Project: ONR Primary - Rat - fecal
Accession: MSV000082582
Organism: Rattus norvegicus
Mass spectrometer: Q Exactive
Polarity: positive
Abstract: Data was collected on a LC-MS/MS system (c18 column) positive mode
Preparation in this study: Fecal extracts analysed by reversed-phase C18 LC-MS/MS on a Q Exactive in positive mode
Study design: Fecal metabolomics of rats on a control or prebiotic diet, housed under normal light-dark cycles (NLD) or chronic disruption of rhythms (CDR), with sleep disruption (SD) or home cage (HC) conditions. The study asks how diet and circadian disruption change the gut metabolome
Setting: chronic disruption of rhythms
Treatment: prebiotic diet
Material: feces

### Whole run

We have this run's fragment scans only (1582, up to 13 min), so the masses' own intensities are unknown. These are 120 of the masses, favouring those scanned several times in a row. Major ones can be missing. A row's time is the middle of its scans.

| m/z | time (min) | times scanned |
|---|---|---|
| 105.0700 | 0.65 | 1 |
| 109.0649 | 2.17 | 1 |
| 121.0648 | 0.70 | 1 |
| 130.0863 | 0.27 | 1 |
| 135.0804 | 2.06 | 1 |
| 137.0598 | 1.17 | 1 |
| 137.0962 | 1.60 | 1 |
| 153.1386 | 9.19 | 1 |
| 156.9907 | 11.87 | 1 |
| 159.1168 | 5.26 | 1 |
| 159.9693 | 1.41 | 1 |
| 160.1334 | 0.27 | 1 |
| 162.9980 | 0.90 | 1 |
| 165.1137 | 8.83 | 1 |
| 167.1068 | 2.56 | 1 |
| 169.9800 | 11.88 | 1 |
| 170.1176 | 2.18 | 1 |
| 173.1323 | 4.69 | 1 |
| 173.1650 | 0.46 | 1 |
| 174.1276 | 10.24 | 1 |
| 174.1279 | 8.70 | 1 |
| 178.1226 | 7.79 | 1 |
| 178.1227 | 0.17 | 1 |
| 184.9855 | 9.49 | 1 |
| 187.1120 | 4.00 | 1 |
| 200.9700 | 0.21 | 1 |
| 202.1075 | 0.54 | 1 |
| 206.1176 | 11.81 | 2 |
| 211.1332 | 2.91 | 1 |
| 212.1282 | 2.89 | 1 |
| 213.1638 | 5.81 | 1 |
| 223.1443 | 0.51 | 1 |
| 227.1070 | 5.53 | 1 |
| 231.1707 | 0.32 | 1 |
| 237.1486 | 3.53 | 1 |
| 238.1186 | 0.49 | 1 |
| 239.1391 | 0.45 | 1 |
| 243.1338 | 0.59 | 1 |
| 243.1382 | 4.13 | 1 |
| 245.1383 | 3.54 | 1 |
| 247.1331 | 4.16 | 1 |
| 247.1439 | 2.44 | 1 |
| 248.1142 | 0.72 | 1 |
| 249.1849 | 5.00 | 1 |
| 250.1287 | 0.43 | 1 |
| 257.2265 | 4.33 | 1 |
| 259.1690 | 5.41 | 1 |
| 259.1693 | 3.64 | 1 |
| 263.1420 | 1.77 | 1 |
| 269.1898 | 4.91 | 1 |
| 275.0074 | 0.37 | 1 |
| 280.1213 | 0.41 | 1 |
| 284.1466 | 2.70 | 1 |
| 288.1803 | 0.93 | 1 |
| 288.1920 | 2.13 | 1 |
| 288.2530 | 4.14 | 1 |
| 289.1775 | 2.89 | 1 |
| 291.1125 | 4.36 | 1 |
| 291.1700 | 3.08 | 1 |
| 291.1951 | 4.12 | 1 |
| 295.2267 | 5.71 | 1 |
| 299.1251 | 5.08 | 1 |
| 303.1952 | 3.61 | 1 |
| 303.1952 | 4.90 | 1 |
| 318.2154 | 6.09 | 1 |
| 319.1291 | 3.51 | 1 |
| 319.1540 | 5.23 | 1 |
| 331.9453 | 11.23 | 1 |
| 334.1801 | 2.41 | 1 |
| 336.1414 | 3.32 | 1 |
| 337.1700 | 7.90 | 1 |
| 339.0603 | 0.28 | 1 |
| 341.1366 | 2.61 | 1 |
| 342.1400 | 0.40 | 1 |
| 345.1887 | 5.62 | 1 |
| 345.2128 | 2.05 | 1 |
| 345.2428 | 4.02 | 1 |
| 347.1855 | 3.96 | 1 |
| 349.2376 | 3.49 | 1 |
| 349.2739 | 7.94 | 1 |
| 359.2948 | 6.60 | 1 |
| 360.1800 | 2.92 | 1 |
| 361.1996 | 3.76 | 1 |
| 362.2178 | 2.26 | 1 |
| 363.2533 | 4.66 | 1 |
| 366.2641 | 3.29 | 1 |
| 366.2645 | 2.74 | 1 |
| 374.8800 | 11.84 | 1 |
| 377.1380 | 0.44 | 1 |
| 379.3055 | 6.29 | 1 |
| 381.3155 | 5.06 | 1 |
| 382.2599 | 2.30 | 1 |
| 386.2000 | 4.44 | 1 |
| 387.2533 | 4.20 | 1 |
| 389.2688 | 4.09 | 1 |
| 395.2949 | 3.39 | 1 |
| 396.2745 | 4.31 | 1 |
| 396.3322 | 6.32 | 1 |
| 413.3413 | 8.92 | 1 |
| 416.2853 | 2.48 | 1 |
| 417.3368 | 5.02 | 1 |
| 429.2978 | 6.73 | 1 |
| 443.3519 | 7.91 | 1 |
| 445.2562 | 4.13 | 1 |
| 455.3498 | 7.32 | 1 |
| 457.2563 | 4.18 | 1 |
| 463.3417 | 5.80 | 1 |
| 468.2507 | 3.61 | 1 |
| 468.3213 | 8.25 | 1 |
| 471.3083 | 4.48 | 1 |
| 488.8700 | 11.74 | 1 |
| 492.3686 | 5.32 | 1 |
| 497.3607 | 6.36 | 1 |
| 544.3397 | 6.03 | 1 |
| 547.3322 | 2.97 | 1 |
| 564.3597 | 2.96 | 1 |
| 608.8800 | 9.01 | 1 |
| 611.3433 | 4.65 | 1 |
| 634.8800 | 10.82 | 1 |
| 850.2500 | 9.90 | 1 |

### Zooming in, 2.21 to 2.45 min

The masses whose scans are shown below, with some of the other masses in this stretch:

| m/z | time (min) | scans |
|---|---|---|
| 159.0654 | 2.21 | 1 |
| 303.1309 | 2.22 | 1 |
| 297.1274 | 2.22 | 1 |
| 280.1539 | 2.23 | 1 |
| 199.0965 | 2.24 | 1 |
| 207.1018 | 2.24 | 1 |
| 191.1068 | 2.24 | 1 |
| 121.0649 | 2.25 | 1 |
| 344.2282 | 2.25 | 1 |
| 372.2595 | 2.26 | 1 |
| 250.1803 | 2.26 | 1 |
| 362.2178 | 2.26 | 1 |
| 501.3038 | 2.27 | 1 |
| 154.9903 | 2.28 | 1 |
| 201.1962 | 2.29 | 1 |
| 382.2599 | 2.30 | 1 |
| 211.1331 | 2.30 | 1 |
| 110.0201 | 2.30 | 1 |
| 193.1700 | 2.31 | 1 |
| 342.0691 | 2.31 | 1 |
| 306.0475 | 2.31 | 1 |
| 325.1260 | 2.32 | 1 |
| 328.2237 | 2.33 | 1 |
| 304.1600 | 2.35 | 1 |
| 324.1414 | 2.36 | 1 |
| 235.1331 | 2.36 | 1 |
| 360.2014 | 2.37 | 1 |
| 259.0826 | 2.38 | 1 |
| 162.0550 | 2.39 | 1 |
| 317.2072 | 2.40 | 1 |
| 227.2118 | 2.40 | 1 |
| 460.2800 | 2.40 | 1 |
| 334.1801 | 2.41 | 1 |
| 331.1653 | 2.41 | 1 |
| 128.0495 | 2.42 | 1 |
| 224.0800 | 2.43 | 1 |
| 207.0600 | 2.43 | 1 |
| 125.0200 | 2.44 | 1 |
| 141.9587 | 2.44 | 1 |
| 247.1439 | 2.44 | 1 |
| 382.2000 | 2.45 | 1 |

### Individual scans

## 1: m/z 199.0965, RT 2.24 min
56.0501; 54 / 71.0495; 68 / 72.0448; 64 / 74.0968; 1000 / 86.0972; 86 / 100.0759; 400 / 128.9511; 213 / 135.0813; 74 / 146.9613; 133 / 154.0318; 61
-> Ion formula probably C10H15O4+. Another ion of the same compound would help confirm this. Much of the strong signal is not assigned to this ion.

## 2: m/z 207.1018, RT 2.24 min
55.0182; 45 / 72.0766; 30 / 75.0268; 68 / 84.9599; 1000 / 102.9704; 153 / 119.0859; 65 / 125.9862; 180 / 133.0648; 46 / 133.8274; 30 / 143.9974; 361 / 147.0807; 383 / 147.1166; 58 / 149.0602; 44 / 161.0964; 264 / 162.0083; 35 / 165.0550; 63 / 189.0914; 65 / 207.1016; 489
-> Likely calcium adduct ion: CaC6H19N2O3+. (p = 0.75)

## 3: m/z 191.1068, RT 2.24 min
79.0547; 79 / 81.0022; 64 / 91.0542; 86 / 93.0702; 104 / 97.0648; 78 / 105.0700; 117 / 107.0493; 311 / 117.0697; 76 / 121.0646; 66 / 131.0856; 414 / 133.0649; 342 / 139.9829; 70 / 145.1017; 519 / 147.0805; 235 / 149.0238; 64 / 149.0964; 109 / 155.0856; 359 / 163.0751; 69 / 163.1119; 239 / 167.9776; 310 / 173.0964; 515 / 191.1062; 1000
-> Composition C12H15O2+; not identified further. May be an in-source fragment. (p = 1.00).
Assigned peaks:
  79.0547: C6H7+
  91.0542: C7H7+
  93.0702: C7H9+ loss of C5H6O2
  97.0648: C6H9O+ loss of C6H6O
  105.0700: C8H9+ loss of C4H6O2
  107.0493: C7H7O+ loss of C5H8O
  117.0697: C9H9+ loss of C3H6O2
  121.0646: C8H9O+ loss of C4H6O
  131.0856: C10H11+ loss of C2H4O2
  133.0649: C9H9O+ loss of C3H6O
  145.1017: C11H13+ loss of CH2O2
  147.0805: C10H11O+ loss of C2H4O
  149.0964: C10H13O+ loss of C2H2O
  155.0856: C12H11+ loss of 2 H2O
  163.0751: C10H11O2+ loss of C2H4
  163.1119: C11H15O+ loss of CO
  173.0964: C12H13O+ loss of H2O
  191.1062: C12H15O2+ precursor

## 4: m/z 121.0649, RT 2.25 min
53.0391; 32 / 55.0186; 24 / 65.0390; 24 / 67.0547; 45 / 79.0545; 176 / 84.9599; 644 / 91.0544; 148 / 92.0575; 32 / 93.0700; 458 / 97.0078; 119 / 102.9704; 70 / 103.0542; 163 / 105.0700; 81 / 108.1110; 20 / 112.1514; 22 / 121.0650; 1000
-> Composition C8H9O+; not identified further. (p = 0.96).
Assigned peaks:
  53.0391: C4H5+ loss of C4H4O
  67.0547: C5H7+ loss of C3H2O
  79.0545: C6H7+ loss of C2H2O
  91.0544: C7H7+ loss of CH2O
  93.0700: C7H9+ loss of CO
  103.0542: C8H7+ loss of H2O
  121.0650: C8H9O+ precursor

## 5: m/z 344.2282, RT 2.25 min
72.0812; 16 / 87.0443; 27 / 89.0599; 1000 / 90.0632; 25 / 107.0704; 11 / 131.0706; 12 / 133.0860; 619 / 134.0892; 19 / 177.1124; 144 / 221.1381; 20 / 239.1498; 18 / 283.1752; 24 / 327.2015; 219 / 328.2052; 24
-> [M+NH4]+ of C14H30O8: heptaethylene glycol, OCCOCCOCCOCCOCCOCCOCCO. (p = 0.96). Likely class: Organooxygen compounds.
Structure candidates for C14H30O8 [M+NH4]+, most likely first:
  0.96 heptaethylene glycol, OCCOCCOCCOCCOCCOCCOCCO
  0.04 other
Assigned peaks:
  89.0599: C4H9O2+ (*CCOCCO)
  133.0860: C6H13O3+ (*CCOCCOCCO)
  177.1124: C8H17O4+ (*CCOCCOCCOCCO)
  327.2015: C14H31O8+ loss of NH3

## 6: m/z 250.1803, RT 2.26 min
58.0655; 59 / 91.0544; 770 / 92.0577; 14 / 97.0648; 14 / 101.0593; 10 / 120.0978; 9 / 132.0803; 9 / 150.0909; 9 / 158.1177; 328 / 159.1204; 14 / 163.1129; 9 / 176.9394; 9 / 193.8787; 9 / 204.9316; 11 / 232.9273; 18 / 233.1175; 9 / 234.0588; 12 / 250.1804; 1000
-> Likely formula C15H24NO2 ([M]+, ion C15H24NO2+). (p = 0.90).
Structure candidates, most likely first:
  0.21 C[N+](C)(CCCCCC(=O)O)Cc1ccccc1 as [M]+ (in silico)
  0.03 8-(benzylamino)octanoic acid, O=C(O)CCCCCCCNCc1ccccc1 as [M+H]+
  0.76 other
Assigned peaks:
  58.0655: C3H8N+
  91.0544: C7H7+
  158.1177: C8H16NO2+ loss of C7H8
  250.1804: C15H24NO2+ precursor

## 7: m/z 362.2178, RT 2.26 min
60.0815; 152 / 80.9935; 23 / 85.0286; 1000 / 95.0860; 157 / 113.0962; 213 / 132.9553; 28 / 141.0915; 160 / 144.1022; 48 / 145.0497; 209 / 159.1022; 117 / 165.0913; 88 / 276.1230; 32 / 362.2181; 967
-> A weak lead: CAR 10:1;O3, C17H31NO7, [M+H]+. (p = 0.65).
Assigned peaks:
  60.0815: C3H10N+
  85.0286: C4H5O2+
  95.0860: C7H11+
  113.0962: C7H13O+
  141.0915: C8H13O2+
  144.1022: C7H14NO2+
  145.0497: C6H9O4+
  159.1022: C8H15O3+
  165.0913: C10H13O2+
  362.2181: C17H32NO7+ precursor

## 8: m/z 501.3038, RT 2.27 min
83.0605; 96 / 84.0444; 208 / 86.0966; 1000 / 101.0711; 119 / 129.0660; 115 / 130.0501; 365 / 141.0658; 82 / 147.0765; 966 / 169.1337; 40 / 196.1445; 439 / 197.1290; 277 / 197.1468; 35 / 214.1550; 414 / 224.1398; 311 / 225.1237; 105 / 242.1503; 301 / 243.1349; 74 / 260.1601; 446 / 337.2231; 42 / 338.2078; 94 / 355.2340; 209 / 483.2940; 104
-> Likely formula C22H40N6O7 ([M+H]+, ion C22H41N6O7+). (p = 0.98). Likely class: Polypeptides.
Structure candidates for C22H40N6O7 [M+H]+, most likely first:
  0.11 CC(C)CC(NC(=O)C(N)CCC(N)=O)C(=O)NC(CC(C)C)C(=O)NC(CCC(N)=O)C(=O)O (in silico)
  0.04 CCC(C)C(NC(=O)C(N)CCC(N)=O)C(=O)NC(CC(C)C)C(=O)NC(CCC(N)=O)C(=O)O (in silico)
  0.85 other
Assigned peaks:
  83.0605: C4H7N2+
  84.0444: C4H6NO+
  86.0966: C5H12N+
  101.0711: C4H9N2O+
  129.0660: C5H9N2O2+
  130.0501: C5H8NO3+
  141.0658: C6H9N2O2+
  147.0765: C5H11N2O3+
  196.1445: C10H18N3O+
  197.1290: C10H17N2O2+
  214.1550: C10H20N3O2+
  224.1398: C11H18N3O2+
  225.1237: C11H17N2O3+
  242.1503: C11H20N3O3+
  260.1601: C11H22N3O4+
  338.2078: C17H28N3O4+
  355.2340: C17H31N4O4+
  483.2940: C22H39N6O6+ loss of H2O

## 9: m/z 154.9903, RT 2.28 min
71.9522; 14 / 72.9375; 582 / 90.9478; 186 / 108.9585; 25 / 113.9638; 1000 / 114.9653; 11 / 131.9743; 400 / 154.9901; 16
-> Reads as inorganic or metal-containing ion. (p = 0.80)

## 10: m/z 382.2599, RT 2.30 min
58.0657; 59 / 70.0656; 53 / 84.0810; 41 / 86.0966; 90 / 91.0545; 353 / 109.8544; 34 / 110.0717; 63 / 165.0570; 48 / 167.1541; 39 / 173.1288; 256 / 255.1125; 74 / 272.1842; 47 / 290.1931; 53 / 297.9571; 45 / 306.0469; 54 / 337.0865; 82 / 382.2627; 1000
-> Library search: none. No confident formula. Small ions: 173.1288 C8H17N2O2+, 167.1541 C10H19N2+, 110.0717 C5H8N3+, 91.0545 C7H7+, 86.0966 C5H12N+, 84.0810 C5H10N+, 70.0656 C4H8N+, 58.0657 C3H8N+. Possible markers: 110.0717 (histidine immonium), 91.0545 (benzyl or tropylium), 86.0966 (leucine or isoleucine immonium).

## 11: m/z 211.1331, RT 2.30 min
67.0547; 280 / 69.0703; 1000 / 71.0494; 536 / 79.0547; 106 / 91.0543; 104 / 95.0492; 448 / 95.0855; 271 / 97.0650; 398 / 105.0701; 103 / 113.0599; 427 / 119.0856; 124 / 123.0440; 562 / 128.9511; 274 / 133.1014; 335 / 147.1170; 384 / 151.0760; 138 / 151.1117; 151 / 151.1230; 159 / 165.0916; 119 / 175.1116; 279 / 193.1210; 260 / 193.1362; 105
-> Composition C12H19O3+; not identified further. (p = 1.00).
Assigned peaks:
  67.0547: C5H7+
  69.0703: C5H9+
  71.0494: C4H7O+
  79.0547: C6H7+
  91.0543: C7H7+
  95.0492: C6H7O+
  95.0855: C7H11+
  97.0650: C6H9O+
  105.0701: C8H9+
  113.0599: C6H9O2+ loss of C6H10O
  119.0856: C9H11+ loss of C3H8O3
  123.0440: C7H7O2+ loss of C5H12O
  133.1014: C10H13+ loss of C2H6O3
  147.1170: C11H15+ loss of CH2O2 + H2O
  151.0760: C9H11O2+ loss of C3H8O
  151.1117: C10H15O+ loss of C2H4O2
  165.0916: C10H13O2+ loss of C2H6O
  175.1116: C12H15O+ loss of 2 H2O

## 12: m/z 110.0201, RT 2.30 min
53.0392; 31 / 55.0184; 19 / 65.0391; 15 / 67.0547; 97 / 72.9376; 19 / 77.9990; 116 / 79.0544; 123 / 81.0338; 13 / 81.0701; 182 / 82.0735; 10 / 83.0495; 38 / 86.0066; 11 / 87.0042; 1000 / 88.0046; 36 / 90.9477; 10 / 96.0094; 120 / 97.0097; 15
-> Reads as inorganic or metal-containing ion. A better scan would help confirm this. (p = 0.90)

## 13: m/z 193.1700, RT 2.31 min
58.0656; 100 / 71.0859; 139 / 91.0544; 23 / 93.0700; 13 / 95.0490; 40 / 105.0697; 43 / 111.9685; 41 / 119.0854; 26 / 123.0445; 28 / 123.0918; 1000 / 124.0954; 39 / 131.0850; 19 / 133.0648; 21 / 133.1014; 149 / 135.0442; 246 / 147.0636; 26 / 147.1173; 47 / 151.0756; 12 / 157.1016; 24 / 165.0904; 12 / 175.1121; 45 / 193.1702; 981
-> Ion formula probably C12H21N2+. (p = 0.88).
Assigned peaks:
  58.0656: C3H8N+
  71.0859: C5H11+
  105.0697: C8H9+ loss of C4H12N2
  123.0918: C7H11N2+ loss of C5H10
  133.1014: C10H13+ loss of C2H8N2
  147.1173: C11H15+ loss of CH6N2
  193.1702: C12H21N2+ precursor

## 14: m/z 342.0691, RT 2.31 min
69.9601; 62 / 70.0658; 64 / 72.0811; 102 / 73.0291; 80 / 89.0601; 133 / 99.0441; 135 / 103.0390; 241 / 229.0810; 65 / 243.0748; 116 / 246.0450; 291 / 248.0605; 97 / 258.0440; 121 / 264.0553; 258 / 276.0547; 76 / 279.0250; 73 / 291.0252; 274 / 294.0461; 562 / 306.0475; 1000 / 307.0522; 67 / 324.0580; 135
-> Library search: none. No confident formula. Losses from the precursor: H2O to 324.0580, 2 H2O to 306.0475. Small ions: 103.0390 C4H7O3+, 99.0441 C5H7O2+, 89.0601 C4H9O2+, 73.0291 C3H5O2+, 72.0811 C4H10N+, 70.0658 C4H8N+.

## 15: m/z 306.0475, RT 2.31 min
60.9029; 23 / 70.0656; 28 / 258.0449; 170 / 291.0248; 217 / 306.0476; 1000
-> Ion formula probably C12H12N5OS2+. (p = 0.69).
Structure candidates for C12H11N5OS2 [M+H]+, most likely first:
  0.24 CSc1nc(N2CCc3n[nH]c(=O)cc3C2)c(C#N)s1
  0.05 CSc1nc(N2CCc3c(nc[nH]c3=O)C2)c(C#N)s1
  0.04 CSc1n[nH]c2nc(=S)n(-c3ccc(O)cc3)c(N)c12
  0.67 other
Assigned peaks:
  70.0656: C4H8N+
  258.0449: C11H8N5OS+ loss of CH4S
  291.0248: C11H9N5OS2+•
  306.0476: C12H12N5OS2+ precursor

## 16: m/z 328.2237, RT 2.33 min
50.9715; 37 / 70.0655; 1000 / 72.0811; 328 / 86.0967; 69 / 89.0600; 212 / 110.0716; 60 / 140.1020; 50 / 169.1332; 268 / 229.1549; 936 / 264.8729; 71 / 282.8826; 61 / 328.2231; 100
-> Tentatively Diprotin B, CC(C)CC(NC(=O)C1CCCN1C(=O)C(N)C(C)C)C(=O)O or a related isomer (C16H29N3O4, [M+H]+). (p = 0.52). Likely class: Carboxylic acids and derivatives.
Structure candidates for C16H29N3O4 [M+H]+, most likely first:
  0.30 Diprotin B, CC(C)CC(NC(=O)C1CCCN1C(=O)C(N)C(C)C)C(=O)O
  0.11 CCC(C)C(NC(=O)C1CCCN1C(=O)C(N)C(C)C)C(=O)O
  0.59 other
Assigned peaks:
  70.0655: C4H8N+
  72.0811: C4H10N+
  86.0967: C5H12N+
  110.0716: C5H8N3+
  169.1332: C9H17N2O+
  229.1549: C11H21N2O3+ loss of C5H9NO
  328.2231: C16H30N3O4+ precursor

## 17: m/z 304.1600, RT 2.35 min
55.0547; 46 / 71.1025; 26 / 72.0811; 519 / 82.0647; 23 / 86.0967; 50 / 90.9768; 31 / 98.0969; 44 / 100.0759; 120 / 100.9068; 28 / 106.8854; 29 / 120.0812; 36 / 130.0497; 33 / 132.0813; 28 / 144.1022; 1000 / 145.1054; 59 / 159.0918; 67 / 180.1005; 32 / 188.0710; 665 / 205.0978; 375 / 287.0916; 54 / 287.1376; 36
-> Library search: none. No confident formula. Small ions: 159.0918 C10H11N2+, 100.0759 C5H10NO+, 72.0811 C4H10N+.

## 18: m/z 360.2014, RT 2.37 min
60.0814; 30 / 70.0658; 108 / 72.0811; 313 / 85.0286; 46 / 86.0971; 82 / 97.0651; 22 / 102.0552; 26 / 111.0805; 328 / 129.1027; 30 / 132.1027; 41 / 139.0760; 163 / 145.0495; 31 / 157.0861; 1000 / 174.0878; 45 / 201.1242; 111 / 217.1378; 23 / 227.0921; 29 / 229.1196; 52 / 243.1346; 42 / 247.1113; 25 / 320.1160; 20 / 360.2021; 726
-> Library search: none. Tentative formulas, best first: C17H30NO7+, score 0.72. Under C17H30NO7+: fragment formulas: 157.0861 C8H13O3+, 139.0760 C8H11O2+, 111.0805 C7H11O+, 85.0286 C4H5O2+.

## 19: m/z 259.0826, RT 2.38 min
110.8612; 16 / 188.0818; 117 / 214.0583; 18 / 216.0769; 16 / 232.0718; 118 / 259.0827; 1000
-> Likely formula C12H10N4O3 ([M+H]+, ion C12H11N4O3+). (p = 0.98). Likely class: Pteridines and derivatives.
Structure candidates for C12H10N4O3 [M+H]+, most likely first:
  0.10 8-methoxy-7-methyl-1H-benzo[g]pteridine-2,4-dione, COc1cc2nc3[nH]c(=O)[nH]c(=O)c3nc2cc1C
  0.07 11-hydroxylumichrome, Cc1cc2nc3[nH]c(=O)[nH]c(=O)c3nc2cc1CO
  0.83 other
Assigned peaks:
  188.0818: C10H10N3O+ loss of C2HNO2
  216.0769: C11H10N3O2+ loss of HNCO
  232.0718: C11H10N3O3+ loss of HCN
  259.0827: C12H11N4O3+ precursor

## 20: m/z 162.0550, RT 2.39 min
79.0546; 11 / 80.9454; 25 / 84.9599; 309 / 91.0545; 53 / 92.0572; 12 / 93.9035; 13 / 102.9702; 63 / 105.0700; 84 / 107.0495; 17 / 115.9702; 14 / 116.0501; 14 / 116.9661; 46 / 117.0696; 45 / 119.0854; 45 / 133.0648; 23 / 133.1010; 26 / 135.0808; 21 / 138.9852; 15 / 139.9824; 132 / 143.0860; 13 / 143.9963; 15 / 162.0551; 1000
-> Ion formula probably C9H8NO2+. The call may need more than this one scan.

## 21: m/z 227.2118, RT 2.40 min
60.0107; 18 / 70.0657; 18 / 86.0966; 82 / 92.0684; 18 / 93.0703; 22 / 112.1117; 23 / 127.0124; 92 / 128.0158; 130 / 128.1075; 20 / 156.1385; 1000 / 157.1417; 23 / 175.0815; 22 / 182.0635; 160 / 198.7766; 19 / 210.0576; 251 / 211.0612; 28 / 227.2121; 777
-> Likely formula C13H26N2O ([M+H]+, ion C13H27N2O+). A better scan would help confirm this. (p = 0.73).
Assigned peaks:
  86.0966: C5H12N+
  156.1385: C9H18NO+ loss of C4H9N
  227.2121: C13H27N2O+ precursor

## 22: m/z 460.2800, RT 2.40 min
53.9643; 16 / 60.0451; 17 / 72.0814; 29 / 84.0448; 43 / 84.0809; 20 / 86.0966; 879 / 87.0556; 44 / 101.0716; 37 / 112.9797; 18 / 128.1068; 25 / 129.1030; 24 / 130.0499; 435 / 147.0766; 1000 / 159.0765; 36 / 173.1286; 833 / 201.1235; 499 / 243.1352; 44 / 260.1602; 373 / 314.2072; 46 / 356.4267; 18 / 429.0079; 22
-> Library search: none. Tentative formulas, best first: C25H38N3O5+, score 0.13. Small ions: 173.1286 C8H17N2O2+, 147.0766 C5H11N2O3+, 130.0499 C5H8NO3+, 86.0966 C5H12N+. Possible markers: 86.0966 (leucine or isoleucine immonium).

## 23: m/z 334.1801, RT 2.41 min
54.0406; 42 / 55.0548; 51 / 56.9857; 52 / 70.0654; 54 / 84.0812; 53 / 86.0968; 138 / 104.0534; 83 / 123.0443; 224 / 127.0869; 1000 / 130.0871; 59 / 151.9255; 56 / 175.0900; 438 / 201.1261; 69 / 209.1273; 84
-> Likely formula C14H27N3O4S ([M+H]+, ion C14H28N3O4S+). (p = 0.96).
Assigned peaks:
  55.0548: C4H7+
  70.0654: C4H8N+
  84.0812: C5H10N+
  86.0968: C5H12N+
  104.0534: C4H10NS+
  123.0443: C7H7O2+
  127.0869: C6H11N2O+
  130.0871: C6H12NO2+
  175.0900: C7H15N2OS+

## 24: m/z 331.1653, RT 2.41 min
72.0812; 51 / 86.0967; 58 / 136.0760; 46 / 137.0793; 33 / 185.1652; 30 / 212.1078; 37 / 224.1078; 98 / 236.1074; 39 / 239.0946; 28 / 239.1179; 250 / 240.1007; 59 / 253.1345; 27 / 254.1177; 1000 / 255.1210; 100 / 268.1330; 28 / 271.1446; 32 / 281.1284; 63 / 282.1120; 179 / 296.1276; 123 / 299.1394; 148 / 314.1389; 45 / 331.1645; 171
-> Likely formula C18H22N2O4 ([M+H]+, ion C18H23N2O4+). (p = 0.81).
Assigned peaks:
  72.0812: C4H10N+
  86.0967: C5H12N+
  136.0760: C8H10NO+
  224.1078: C15H14NO+
  239.1179: C15H15N2O+ loss of C3H8O3
  254.1177: C16H16NO2+ loss of C2H7NO2
  281.1284: C17H17N2O2+
  282.1120: C17H16NO3+
  296.1276: C18H18NO3+ loss of H2O + NH3
  299.1394: C17H19N2O3+ loss of CH4O
  314.1389: C18H20NO4+ loss of NH3
  331.1645: C18H23N2O4+ precursor

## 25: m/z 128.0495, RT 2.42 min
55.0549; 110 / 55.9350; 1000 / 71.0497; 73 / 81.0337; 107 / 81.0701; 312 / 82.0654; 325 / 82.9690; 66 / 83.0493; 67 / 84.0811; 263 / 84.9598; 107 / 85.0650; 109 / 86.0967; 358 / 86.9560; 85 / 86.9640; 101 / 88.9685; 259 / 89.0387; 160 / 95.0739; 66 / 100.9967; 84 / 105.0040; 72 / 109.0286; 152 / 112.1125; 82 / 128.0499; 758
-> Ion formula probably C9H6N+. Another ion of the same compound would help confirm this.

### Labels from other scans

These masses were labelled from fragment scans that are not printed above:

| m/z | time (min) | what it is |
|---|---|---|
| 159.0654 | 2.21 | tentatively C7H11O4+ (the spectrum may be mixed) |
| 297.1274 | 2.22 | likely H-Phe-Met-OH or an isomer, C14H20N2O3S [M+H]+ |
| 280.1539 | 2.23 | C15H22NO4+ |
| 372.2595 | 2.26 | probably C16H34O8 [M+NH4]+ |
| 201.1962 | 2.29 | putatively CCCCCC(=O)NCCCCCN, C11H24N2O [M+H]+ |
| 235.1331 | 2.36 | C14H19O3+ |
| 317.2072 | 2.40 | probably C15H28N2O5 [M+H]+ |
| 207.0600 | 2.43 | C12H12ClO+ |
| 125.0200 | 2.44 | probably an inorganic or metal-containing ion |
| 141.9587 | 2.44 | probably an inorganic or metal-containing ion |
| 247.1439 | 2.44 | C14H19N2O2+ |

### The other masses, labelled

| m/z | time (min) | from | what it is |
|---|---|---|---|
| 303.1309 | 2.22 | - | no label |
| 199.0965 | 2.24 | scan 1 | tentatively C10H15O4+ (the spectrum may be mixed) |
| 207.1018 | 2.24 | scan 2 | probably a calcium adduct ion |
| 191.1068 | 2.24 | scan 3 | C12H15O2+ |
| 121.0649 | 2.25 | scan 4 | C8H9O+ |
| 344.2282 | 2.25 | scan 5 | heptaethylene glycol, C14H30O8 [M+NH4]+, usually a lab contaminant |
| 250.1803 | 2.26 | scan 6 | probably C15H24NO2 [M]+ |
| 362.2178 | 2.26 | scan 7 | tentatively CAR 10:1;O3, C17H31NO7 [M+H]+ |
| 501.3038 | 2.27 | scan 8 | probably C22H40N6O7 [M+H]+ |
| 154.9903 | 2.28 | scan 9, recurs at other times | probably an inorganic or metal-containing ion (perhaps background, or a peak's tail) |
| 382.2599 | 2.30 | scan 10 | no label |
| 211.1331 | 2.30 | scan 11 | C12H19O3+ |
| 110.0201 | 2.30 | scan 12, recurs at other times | probably an inorganic or metal-containing ion (perhaps background, or a peak's tail) |
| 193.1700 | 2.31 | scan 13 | tentatively C12H21N2+ |
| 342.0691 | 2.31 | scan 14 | no label |
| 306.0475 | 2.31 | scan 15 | tentatively C12H12N5OS2+ |
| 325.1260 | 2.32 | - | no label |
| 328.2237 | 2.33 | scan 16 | tentatively Diprotin B or an isomer, C16H29N3O4 [M+H]+ |
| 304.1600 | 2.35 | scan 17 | no label |
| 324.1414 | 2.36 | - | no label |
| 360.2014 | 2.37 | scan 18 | no label |
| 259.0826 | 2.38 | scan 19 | probably C12H10N4O3 [M+H]+ |
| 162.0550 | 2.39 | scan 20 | tentatively C9H8NO2+ |
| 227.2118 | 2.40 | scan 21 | probably C13H26N2O [M+H]+ |
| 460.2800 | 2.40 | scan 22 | no label |
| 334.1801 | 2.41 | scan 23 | probably C14H27N3O4S [M+H]+ |
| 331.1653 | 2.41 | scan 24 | probably C18H22N2O4 [M+H]+ |
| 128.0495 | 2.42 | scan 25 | tentatively C9H6N+ |
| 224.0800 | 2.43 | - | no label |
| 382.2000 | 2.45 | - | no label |